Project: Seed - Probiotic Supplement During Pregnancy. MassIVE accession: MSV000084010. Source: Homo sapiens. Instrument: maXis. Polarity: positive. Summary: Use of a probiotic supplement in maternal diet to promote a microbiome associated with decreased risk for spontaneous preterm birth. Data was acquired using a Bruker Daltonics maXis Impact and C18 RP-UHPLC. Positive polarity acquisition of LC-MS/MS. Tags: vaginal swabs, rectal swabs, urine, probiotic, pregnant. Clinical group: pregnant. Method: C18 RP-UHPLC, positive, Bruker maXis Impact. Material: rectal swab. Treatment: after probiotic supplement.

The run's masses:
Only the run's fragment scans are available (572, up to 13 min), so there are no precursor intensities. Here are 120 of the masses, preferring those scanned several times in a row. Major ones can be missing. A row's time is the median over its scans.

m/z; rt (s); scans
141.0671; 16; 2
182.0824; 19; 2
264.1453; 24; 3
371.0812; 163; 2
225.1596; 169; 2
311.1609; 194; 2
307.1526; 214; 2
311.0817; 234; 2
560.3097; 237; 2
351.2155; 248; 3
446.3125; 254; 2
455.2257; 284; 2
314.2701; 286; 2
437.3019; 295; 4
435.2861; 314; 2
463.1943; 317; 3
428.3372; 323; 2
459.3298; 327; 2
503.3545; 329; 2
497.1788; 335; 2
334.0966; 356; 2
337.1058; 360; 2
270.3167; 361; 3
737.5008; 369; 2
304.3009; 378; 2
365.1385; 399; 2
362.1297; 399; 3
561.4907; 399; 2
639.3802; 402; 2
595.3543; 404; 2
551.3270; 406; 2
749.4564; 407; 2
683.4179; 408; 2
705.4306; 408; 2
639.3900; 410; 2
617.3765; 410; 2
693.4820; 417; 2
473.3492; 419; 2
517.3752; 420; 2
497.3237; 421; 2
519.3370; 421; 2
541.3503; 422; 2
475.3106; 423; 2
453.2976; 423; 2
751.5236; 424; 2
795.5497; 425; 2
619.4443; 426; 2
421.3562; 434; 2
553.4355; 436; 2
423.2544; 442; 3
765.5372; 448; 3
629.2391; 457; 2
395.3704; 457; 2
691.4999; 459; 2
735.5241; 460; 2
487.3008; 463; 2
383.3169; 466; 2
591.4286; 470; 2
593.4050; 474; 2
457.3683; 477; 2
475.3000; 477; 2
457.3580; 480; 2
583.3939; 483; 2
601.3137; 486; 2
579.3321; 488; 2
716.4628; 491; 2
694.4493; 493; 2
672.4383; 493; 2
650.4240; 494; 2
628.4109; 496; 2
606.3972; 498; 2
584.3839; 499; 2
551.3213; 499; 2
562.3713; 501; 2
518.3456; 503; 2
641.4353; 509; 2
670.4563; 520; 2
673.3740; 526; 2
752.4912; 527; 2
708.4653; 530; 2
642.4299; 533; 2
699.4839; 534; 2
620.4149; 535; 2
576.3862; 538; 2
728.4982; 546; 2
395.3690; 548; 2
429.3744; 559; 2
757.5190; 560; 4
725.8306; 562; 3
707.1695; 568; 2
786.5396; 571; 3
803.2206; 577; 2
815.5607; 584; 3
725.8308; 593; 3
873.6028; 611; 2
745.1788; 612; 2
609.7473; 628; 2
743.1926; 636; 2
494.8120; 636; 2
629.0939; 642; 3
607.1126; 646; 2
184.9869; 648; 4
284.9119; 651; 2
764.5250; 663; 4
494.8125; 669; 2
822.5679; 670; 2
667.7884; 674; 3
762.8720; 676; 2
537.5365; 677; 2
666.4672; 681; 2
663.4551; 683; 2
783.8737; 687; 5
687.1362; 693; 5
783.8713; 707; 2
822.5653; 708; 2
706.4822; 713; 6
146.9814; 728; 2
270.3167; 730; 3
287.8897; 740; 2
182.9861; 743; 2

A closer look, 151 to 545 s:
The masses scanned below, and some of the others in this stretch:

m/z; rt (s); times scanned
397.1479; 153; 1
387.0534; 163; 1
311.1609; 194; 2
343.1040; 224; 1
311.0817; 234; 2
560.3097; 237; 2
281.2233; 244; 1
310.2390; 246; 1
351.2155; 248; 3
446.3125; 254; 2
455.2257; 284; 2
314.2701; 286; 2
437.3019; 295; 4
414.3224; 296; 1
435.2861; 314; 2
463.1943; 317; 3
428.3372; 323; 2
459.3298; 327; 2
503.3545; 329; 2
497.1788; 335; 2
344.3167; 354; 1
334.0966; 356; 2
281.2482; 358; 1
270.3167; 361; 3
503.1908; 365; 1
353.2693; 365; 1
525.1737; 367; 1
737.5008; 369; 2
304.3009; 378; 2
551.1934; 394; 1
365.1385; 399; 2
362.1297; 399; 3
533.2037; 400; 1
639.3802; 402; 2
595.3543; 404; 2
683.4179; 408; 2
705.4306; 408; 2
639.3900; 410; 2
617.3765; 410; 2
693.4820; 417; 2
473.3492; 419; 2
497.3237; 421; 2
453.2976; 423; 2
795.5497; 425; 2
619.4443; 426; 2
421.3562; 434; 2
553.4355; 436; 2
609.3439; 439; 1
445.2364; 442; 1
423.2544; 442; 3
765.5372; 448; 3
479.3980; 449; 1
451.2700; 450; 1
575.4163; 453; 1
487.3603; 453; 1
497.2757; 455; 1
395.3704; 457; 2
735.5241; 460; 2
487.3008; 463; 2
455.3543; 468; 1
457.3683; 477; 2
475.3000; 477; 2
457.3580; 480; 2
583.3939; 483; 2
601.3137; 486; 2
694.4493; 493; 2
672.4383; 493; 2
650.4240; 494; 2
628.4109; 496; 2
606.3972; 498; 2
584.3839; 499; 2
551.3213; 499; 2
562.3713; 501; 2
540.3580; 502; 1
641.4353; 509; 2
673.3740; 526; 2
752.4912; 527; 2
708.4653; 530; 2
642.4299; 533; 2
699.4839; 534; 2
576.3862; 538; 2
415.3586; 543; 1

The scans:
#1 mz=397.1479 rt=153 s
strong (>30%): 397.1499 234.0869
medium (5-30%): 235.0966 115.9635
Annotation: Ion C17H26NaO9+, likely [M+Na]+ of C17H26O9; structure open. A better scan would help confirm this. (p = 0.90)

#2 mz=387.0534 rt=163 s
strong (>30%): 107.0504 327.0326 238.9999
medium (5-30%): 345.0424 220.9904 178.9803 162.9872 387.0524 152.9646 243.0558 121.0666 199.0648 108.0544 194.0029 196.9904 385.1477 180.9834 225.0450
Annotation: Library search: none. Tentative formulas, best first: C11H19N2O9S2+ 0.23. Precursor loses C2H2O to 345.0424, C2H4O2 to 327.0326.

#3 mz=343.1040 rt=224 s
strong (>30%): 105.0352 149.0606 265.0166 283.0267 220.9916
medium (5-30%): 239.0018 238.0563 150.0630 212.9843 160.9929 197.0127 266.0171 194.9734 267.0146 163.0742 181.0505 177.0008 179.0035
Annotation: Ion C15H19O9+, likely [M+H]+ of C15H18O9; structure open. (p = 0.78).
Structure candidates for C15H18O9 [M+H]+, most likely first: O=C(OCCOC1OC(C(=O)O)C(O)C(O)C1O)c1ccccc1 (in silico), p=20% | not listed, p=80%
Peaks: 220.9916 = C6H5O9+ | 181.0505 = C9H9O4+ | 163.0742 = C10H11O2+ | 149.0606 = C9H9O2+ | 105.0352 = C7H5O+

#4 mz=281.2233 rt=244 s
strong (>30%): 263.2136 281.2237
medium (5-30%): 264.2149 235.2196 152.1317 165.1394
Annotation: Ion C16H29N2O2+, likely [M+H]+ of C16H28N2O2; structure open. (p = 0.98).
Peaks: 281.2237 = C16H29N2O2+ (precursor) | 263.2136 = C16H27N2O+ (loss of H2O) | 235.2196 = C15H27N2+ (loss of CH2O2) | 165.1394 = C10H17N2+

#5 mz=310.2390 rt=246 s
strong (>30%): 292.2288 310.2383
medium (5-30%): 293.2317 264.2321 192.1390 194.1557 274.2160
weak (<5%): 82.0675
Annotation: The ion is C18H32NO3+. (p = 1.00).
Peaks: 310.2383 = C18H32NO3+ (precursor) | 292.2288 = C18H30NO2+ (loss of H2O) | 274.2160 = C18H28NO+ (loss of 2 H2O) | 264.2321 = C17H30NO+ (loss of CH2O2) | 194.1557 = C12H20NO+ | 192.1390 = C12H18NO+

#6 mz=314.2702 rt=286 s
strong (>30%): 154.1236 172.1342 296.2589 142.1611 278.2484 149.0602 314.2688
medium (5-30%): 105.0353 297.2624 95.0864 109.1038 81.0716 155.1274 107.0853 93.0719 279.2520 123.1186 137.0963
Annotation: The ion is C18H36NO3+. (p = 0.99).
Peaks: 314.2688 = C18H36NO3+ (precursor) | 296.2589 = C18H34NO2+ (loss of H2O) | 278.2484 = C18H32NO+ (loss of 2 H2O) | 172.1342 = C9H18NO2+ | 154.1236 = C9H16NO+ | 142.1611 = C9H20N+ | 137.0963 = C9H13O+ | 123.1186 = C9H15+ | 107.0853 = C8H11+ | 105.0353 = C7H5O+ | 95.0864 = C7H11+ | 93.0719 = C7H9+ | 81.0716 = C6H9+

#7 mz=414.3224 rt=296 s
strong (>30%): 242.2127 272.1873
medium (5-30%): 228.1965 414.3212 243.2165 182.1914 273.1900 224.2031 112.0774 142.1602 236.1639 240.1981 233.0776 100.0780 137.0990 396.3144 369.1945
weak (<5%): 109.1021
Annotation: The ion is C23H44NO5+. (p = 0.95).
Peaks: 414.3212 = C23H44NO5+ (precursor) | 396.3144 = C23H42NO4+ (loss of H2O) | 272.1873 = C14H26NO4+ | 242.2127 = C14H28NO2+ | 240.1981 = C14H26NO2+ | 228.1965 = C13H26NO2+ | 224.2031 = C14H26NO+ | 182.1914 = C12H24N+ | 142.1602 = C9H20N+ | 112.0774 = C6H10NO+ | 109.1021 = C8H13+

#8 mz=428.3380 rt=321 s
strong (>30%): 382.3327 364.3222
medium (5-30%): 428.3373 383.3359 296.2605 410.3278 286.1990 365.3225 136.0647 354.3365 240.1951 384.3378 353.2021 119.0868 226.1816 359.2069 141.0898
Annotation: Best ion formula, uncertain: C24H46NO5+. (p = 0.80).
Structure candidates for C24H45NO5 [M+H]+, most likely first: CCC(C)C(NC(=O)CCCCCCCCCCCCCCCCC(=O)O)C(=O)O (in silico), p=10% | CC(C)CC(NC(=O)CCCCCCCCCCCCCCCCC(=O)O)C(=O)O (in silico), p=4% | not listed, p=86%
Peaks: 428.3373 = C24H46NO5+ (precursor) | 410.3278 = C24H44NO4+ (loss of H2O) | 382.3327 = C23H44NO3+ (loss of CH2O2) | 364.3222 = C23H42NO2+ (loss of CH2O2 + H2O) | 354.3365 = C22H44NO2+ (loss of C2H2O3) | 296.2605 = C18H34NO2+ | 286.1990 = C15H28NO4+ | 240.1951 = C14H26NO2+ | 226.1816 = C13H24NO2+ | 141.0898 = C8H13O2+ | 119.0868 = C9H11+

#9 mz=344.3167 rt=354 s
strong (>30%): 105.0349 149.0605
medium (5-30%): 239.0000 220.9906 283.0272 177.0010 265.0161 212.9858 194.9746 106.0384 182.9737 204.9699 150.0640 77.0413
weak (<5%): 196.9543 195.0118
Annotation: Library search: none. Tentative formulas, best first: C20H42NO3+ 0.14.

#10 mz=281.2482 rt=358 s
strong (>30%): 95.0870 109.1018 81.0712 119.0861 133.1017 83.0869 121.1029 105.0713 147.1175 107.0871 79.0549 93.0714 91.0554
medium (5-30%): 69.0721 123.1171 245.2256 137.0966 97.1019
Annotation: The ion is C18H33O2+. (p = 1.00). Class: Fatty Acyls.
Peaks: 245.2256 = C18H29+ (loss of 2 H2O) | 147.1175 = C11H15+ | 137.0966 = C9H13O+ | 133.1017 = C10H13+ | 123.1171 = C9H15+ | 121.1029 = C9H13+ | 119.0861 = C9H11+ | 109.1018 = C8H13+ | 107.0871 = C8H11+ | 105.0713 = C8H9+ | 97.1019 = C7H13+ | 95.0870 = C7H11+ | 93.0714 = C7H9+ | 91.0554 = C7H7+ | 83.0869 = C6H11+ | 81.0712 = C6H9+ | 79.0549 = C6H7+

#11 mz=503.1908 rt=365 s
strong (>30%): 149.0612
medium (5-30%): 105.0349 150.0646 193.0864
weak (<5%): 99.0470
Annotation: Ion C26H31O10+, likely [M+H]+ of C26H30O10; structure open. (p = 0.96). Class: Benzene and substituted derivatives.
Structure candidates for C26H30O10 [M+H]+, most likely first: O=C(CCC(=O)OCCOCCOC(=O)c1ccccc1)OCCOCCOC(=O)c1ccccc1 (in silico), p=22% | not listed, p=78%
Peaks: 193.0864 = C11H13O3+ | 149.0612 = C9H9O2+ | 105.0349 = C7H5O+

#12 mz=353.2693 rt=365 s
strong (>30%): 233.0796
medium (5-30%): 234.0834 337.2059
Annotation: Best ion formula, uncertain: C21H37O4+. Another ion of the same compound would help confirm this. Much of the strong signal is not assigned to this ion.

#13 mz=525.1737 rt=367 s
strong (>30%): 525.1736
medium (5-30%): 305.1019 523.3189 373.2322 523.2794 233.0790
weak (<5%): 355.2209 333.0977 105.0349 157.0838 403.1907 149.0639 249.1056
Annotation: Appears at about the same time as scan 11, and together they fit one molecule, C26H30O10, as [M+H]+ there and [M+Na]+ here. That would make the ion C26H30NaO10+.
Peaks: 525.1736 = C26H30NaO10+ (precursor) | 403.1907 = C24H28NaO4+ | 157.0838 = C6H14NaO3+ | 105.0349 = C7H5O+

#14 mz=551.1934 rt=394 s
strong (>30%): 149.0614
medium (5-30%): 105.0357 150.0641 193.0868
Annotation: The ion is C30H31O10+. (p = 0.99).
Peaks: 193.0868 = C11H13O3+ | 149.0614 = C9H9O2+

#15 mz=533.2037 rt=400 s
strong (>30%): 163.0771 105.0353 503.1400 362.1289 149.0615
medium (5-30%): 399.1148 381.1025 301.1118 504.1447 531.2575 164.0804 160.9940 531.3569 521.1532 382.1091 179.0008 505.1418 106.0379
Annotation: Best ion formula, uncertain: C26H26FN8O4+. The call may need more than this one scan. (p = 0.54).
Structure candidates for C26H25FN8O4 [M+H]+, most likely first: C#CCN(Cc1cc2c(=O)[nH]c(C)nc2cc1C)c1ccc(C(=O)NC(CCc2nn[nH]n2)C(=O)O)c(F)c1, p=36% | not listed, p=64%

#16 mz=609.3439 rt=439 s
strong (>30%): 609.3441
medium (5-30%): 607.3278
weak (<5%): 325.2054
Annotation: Best ion formula, uncertain: C34H50NaO8+.

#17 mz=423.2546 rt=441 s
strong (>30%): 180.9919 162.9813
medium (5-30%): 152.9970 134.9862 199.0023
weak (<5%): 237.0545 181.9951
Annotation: Ion C20H40O7P+, likely [M+H]+ of C20H39O7P; structure open. A better scan would help confirm this. (p = 0.78).
Structure candidates for C20H39O7P [M+H]+, most likely first: dibutyl 2-dibutoxyphosphorylbutanedioate, CCCCOC(=O)CC(C(=O)OCCCC)P(=O)(OCCCC)OCCCC, p=45% | not listed, p=55%
Peaks: 237.0545 = C8H14O6P+ | 180.9919 = C4H6O6P+ | 162.9813 = C4H4O5P+ | 134.9862 = C3H4O4P+

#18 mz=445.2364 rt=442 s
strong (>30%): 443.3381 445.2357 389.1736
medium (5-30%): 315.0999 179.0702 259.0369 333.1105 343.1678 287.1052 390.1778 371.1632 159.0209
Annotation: Comes out with scan 17, and the two masses fit one molecule, C20H39O7P, as [M+H]+ there and [M+Na]+ here. That would make the ion C20H39NaO7P+.
Peaks: 445.2357 = C20H39NaO7P+ (precursor) | 389.1736 = C16H31NaO7P+ (loss of C4H8) | 371.1632 = C16H29NaO6P+ (loss of C4H10O) | 333.1105 = C12H23NaO7P+ | 315.0999 = C12H21NaO6P+ | 287.1052 = C11H21NaO5P+ | 259.0369 = C8H13NaO6P+

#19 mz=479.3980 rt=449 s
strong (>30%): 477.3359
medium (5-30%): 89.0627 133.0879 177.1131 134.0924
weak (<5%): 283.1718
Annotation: Best ion formula, uncertain: C26H55O7+. Much of the strong signal is not assigned to this ion.

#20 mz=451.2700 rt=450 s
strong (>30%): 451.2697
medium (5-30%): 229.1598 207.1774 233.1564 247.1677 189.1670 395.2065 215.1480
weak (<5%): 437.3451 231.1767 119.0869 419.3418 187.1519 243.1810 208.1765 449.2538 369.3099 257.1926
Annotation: [M+H]+ of C25H38O7; best candidate, uncertain: Laserpitin, CC=C(C)C(=O)OC1CC(C)(O)C(=O)C(OC(=O)C(C)=CC)C2(C)CCC(O)(C(C)C)C12. A better scan would help confirm this. (p = 0.62).
Structure candidates for C25H38O7 [M+H]+, most likely first: Laserpitin, CC=C(C)C(=O)OC1CC(C)(O)C(=O)C(OC(=O)C(C)=CC)C2(C)CCC(O)(C(C)C)C12, p=62% | not listed, p=38%
Peaks: 451.2697 = C25H39O7+ (precursor) | 395.2065 = C21H31O7+ (loss of C4H8) | 257.1926 = C18H25O+ | 247.1677 = C16H23O2+ | 233.1564 = C15H21O2+ | 231.1767 = C16H23O+ | 229.1598 = C16H21O+ | 119.0869 = C9H11+

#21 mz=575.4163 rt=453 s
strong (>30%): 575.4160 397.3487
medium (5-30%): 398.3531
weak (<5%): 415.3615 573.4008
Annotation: Ion C29H60NaO9+, likely [M+Na]+ of C29H60O9; structure open. (p = 0.79). Class: Organooxygen compounds. Another ion of the same compound would help confirm this.
Peaks: 575.4160 = C29H60NaO9+ (precursor) | 415.3615 = C28H47O2+

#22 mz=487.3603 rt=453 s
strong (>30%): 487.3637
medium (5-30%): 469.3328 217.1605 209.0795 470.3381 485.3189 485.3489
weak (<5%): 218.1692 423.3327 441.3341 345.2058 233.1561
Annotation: Best ion formula, uncertain: C25H52NaO7+. Another ion of the same compound would help confirm this.

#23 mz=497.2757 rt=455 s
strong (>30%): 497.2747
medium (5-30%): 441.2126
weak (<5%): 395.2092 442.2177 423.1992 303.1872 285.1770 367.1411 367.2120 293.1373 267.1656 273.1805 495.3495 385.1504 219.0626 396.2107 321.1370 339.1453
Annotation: Ion C28H43NaO4P+, likely [M+Na]+ of C28H43O4P; structure open. (p = 0.83). Class: Organic phosphoric acids and derivatives. Another ion of the same compound would help confirm this.
Peaks: 497.2747 = C28H43NaO4P+ (precursor) | 441.2126 = C24H35NaO4P+ (loss of C4H8) | 385.1504 = C20H27NaO4P+ | 367.1411 = C20H25NaO3P+

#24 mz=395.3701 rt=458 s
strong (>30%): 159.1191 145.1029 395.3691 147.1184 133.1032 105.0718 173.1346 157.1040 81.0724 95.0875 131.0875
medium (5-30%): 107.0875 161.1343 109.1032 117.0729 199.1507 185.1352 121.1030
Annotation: Ion C29H47+, likely [M+H-2H2O]+ of C29H50O2; structure open. (p = 0.90). Class: Steroids and steroid derivatives.
Peaks: 395.3691 = C29H47+ (precursor) | 199.1507 = C15H19+ | 173.1346 = C13H17+ | 161.1343 = C12H17+ | 147.1184 = C11H15+ | 145.1029 = C11H13+ | 133.1032 = C10H13+ | 131.0875 = C10H11+ | 121.1030 = C9H13+ | 109.1032 = C8H13+ | 107.0875 = C8H11+ | 105.0718 = C8H9+ | 95.0875 = C7H11+

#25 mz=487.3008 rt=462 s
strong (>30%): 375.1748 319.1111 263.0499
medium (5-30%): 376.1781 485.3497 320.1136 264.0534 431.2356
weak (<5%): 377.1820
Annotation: [M+H]+ of C29H43O4P; best candidate, uncertain: CC(C)(C)c1cc2c(c(C(C)(C)C)c1)OP(=O)(O)Oc1c(cc(C(C)(C)C)cc1C(C)(C)C)C2. (p = 0.57). Class: Organic phosphoric acids and derivatives.
Structure candidates for C29H43O4P [M+H]+, most likely first: CC(C)(C)c1cc2c(c(C(C)(C)C)c1)OP(=O)(O)Oc1c(cc(C(C)(C)C)cc1C(C)(C)C)C2, p=57% | not listed, p=43%
Peaks: 431.2356 = C25H36O4P+ (loss of C4H8) | 375.1748 = C21H28O4P+ | 319.1111 = C17H20O4P+

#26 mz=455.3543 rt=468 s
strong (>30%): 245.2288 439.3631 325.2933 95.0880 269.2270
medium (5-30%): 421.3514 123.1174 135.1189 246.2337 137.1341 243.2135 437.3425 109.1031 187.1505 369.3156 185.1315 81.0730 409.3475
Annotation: The ion is C30H47O3+. (p = 0.94).
Peaks: 437.3425 = C30H45O2+ (loss of H2O) | 409.3475 = C29H45O+ (loss of CH2O2) | 369.3156 = C26H41O+ (loss of C4H6O2) | 325.2933 = C24H37+ | 269.2270 = C20H29+ | 245.2288 = C18H29+ | 243.2135 = C18H27+ | 187.1505 = C14H19+ | 185.1315 = C14H17+ | 137.1341 = C10H17+ | 135.1189 = C10H15+ | 123.1174 = C9H15+ | 109.1031 = C8H13+

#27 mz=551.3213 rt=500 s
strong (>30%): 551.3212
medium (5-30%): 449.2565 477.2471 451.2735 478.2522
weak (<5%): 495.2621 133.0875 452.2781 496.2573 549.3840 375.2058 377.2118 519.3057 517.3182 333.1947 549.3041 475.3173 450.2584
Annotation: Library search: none. No confident formula. Precursor loses C4H8 to 495.2621.

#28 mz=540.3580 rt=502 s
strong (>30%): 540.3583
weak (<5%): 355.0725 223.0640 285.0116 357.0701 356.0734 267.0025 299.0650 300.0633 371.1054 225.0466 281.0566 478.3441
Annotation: Likely siloxane background ion. (p = 0.95)

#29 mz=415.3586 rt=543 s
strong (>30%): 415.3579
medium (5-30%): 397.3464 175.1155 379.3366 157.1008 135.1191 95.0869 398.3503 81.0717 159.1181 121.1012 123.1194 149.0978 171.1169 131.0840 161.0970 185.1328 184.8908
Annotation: The ion is C28H47O2+. (p = 0.95). Class: Steroids and steroid derivatives.
Structure candidates for C28H46O2 [M+H]+, most likely first: CC(CCCC(C)(C)C)C1CCC2C3C(=O)C=C4CC(O)CCC4(C)C3CCC12C, p=14% | C=C1C(=CC=C2CCCC3(C)C2CCC3C(C)CCC(C)C(C)C)CC(O)CC1O, p=10% | CC(C)=C(C)CCC(C)C1C(O)CC2C3CC=C4CC(O)CCC4(C)C3CCC21C, p=5% | not listed, p=71%
Peaks: 415.3579 = C28H47O2+ (precursor) | 397.3464 = C28H45O+ (loss of H2O) | 379.3366 = C28H43+ (loss of 2 H2O) | 185.1328 = C14H17+ | 171.1169 = C13H15+ | 161.0970 = C11H13O+ | 159.1181 = C12H15+ | 157.1008 = C12H13+ | 149.0978 = C10H13O+ | 131.0840 = C10H11+ | 121.1012 = C9H13+ | 95.0869 = C7H11+ | 81.0717 = C6H9+

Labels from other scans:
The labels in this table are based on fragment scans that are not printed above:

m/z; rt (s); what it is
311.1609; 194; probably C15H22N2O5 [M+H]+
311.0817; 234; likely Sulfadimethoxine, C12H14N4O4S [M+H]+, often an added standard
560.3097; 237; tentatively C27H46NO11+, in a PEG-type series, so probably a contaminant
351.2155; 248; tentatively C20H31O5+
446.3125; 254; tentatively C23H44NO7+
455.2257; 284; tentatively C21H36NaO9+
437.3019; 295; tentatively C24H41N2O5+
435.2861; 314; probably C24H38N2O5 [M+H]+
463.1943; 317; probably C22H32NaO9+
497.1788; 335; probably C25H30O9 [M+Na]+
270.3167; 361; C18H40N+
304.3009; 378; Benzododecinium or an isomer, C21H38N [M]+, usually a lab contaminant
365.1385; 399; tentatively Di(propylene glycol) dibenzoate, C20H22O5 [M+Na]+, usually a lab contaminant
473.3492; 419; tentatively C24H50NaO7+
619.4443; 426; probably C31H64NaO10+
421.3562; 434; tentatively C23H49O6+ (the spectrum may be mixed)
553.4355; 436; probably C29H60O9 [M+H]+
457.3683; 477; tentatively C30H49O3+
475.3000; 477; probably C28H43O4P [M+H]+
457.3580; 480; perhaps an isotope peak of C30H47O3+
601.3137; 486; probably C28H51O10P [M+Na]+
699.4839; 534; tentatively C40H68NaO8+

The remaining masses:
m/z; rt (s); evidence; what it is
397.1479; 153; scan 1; probably C17H26O9 [M+Na]+
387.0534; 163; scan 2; unlabelled
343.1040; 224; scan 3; probably C15H18O9 [M+H]+
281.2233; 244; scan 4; probably C16H28N2O2 [M+H]+
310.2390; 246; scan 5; C18H32NO3+
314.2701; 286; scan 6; C18H36NO3+
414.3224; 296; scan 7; C23H44NO5+
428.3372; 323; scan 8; tentatively C24H46NO5+
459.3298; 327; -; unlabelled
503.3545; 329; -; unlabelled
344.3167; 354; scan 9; unlabelled
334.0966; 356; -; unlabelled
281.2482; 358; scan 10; C18H33O2+
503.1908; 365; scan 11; probably C26H30O10 [M+H]+
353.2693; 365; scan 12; tentatively C21H37O4+ (the spectrum may be mixed)
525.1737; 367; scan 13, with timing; probably [M+Na]+ of the molecule that gives 503.1908 (C26H30O10)
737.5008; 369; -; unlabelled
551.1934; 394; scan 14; C30H31O10+
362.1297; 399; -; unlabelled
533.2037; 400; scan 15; tentatively C26H26FN8O4+
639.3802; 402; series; probably an ethoxylated polymer, in a series 44.026 Da apart in neutral mass
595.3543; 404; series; probably an ethoxylated polymer, in a series 44.026 Da apart in neutral mass
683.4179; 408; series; probably an ethoxylated polymer, in a series 44.026 Da apart in neutral mass
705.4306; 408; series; probably an ethoxylated polymer, in a series 44.026 Da apart in neutral mass
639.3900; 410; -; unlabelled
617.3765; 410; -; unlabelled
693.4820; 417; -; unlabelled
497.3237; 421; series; probably an ethoxylated polymer, in a series 44.026 Da apart in neutral mass
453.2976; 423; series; probably an ethoxylated polymer, in a series 44.026 Da apart in neutral mass
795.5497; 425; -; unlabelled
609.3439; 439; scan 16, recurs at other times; tentatively C34H50NaO8+ (perhaps background, or a peak's tail)
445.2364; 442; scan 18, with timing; probably [M+Na]+ of the molecule that gives 423.2544 (C20H39O7P)
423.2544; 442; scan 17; probably C20H39O7P [M+H]+
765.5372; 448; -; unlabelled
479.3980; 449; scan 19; tentatively C26H55O7+ (the spectrum may be mixed)
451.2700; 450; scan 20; tentatively Laserpitin, C25H38O7 [M+H]+
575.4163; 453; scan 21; probably C29H60O9 [M+Na]+
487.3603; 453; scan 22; tentatively C25H52NaO7+
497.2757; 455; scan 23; probably C28H43O4P [M+Na]+
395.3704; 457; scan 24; probably C29H50O2 [M+H-2H2O]+
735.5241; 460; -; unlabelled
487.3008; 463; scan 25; tentatively CC(C)(C)c1cc2c(c(C(C)(C)C)c1)OP(=O)(O)Oc1c(cc(C(C)(C)C)cc1C(C)(C)C)C2, C29H43O4P [M+H]+, usually a lab contaminant
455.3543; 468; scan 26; C30H47O3+
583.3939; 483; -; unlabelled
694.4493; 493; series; probably an ethoxylated polymer, in a series 44.026 Da apart in neutral mass
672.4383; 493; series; probably an ethoxylated polymer, in a series 44.026 Da apart in neutral mass
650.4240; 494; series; probably an ethoxylated polymer, in a series 44.026 Da apart in neutral mass
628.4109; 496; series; probably an ethoxylated polymer, in a series 44.026 Da apart in neutral mass
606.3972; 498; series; probably an ethoxylated polymer, in a series 44.026 Da apart in neutral mass
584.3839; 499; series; probably an ethoxylated polymer, in a series 44.026 Da apart in neutral mass
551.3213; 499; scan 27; unlabelled
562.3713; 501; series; probably an ethoxylated polymer, in a series 44.026 Da apart in neutral mass
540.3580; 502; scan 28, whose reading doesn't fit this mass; probably an ethoxylated polymer, in a series 44.026 Da apart in neutral mass
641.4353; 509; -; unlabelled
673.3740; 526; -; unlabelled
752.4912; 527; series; probably an ethoxylated polymer, in a series 44.026 Da apart in neutral mass
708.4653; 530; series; probably an ethoxylated polymer, in a series 44.026 Da apart in neutral mass
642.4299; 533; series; probably an ethoxylated polymer, in a series 44.026 Da apart in neutral mass
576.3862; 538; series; probably an ethoxylated polymer, in a series 44.026 Da apart in neutral mass
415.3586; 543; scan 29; C28H47O2+

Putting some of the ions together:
- At 365 s, 2 masses probably come from one molecule, C26H30O10: 503.1908 [M+H]+ and 525.1737 [M+Na]+.
- At 442 s, 2 masses probably come from one molecule, C20H39O7P: 423.2544 [M+H]+ and 445.2364 [M+Na]+.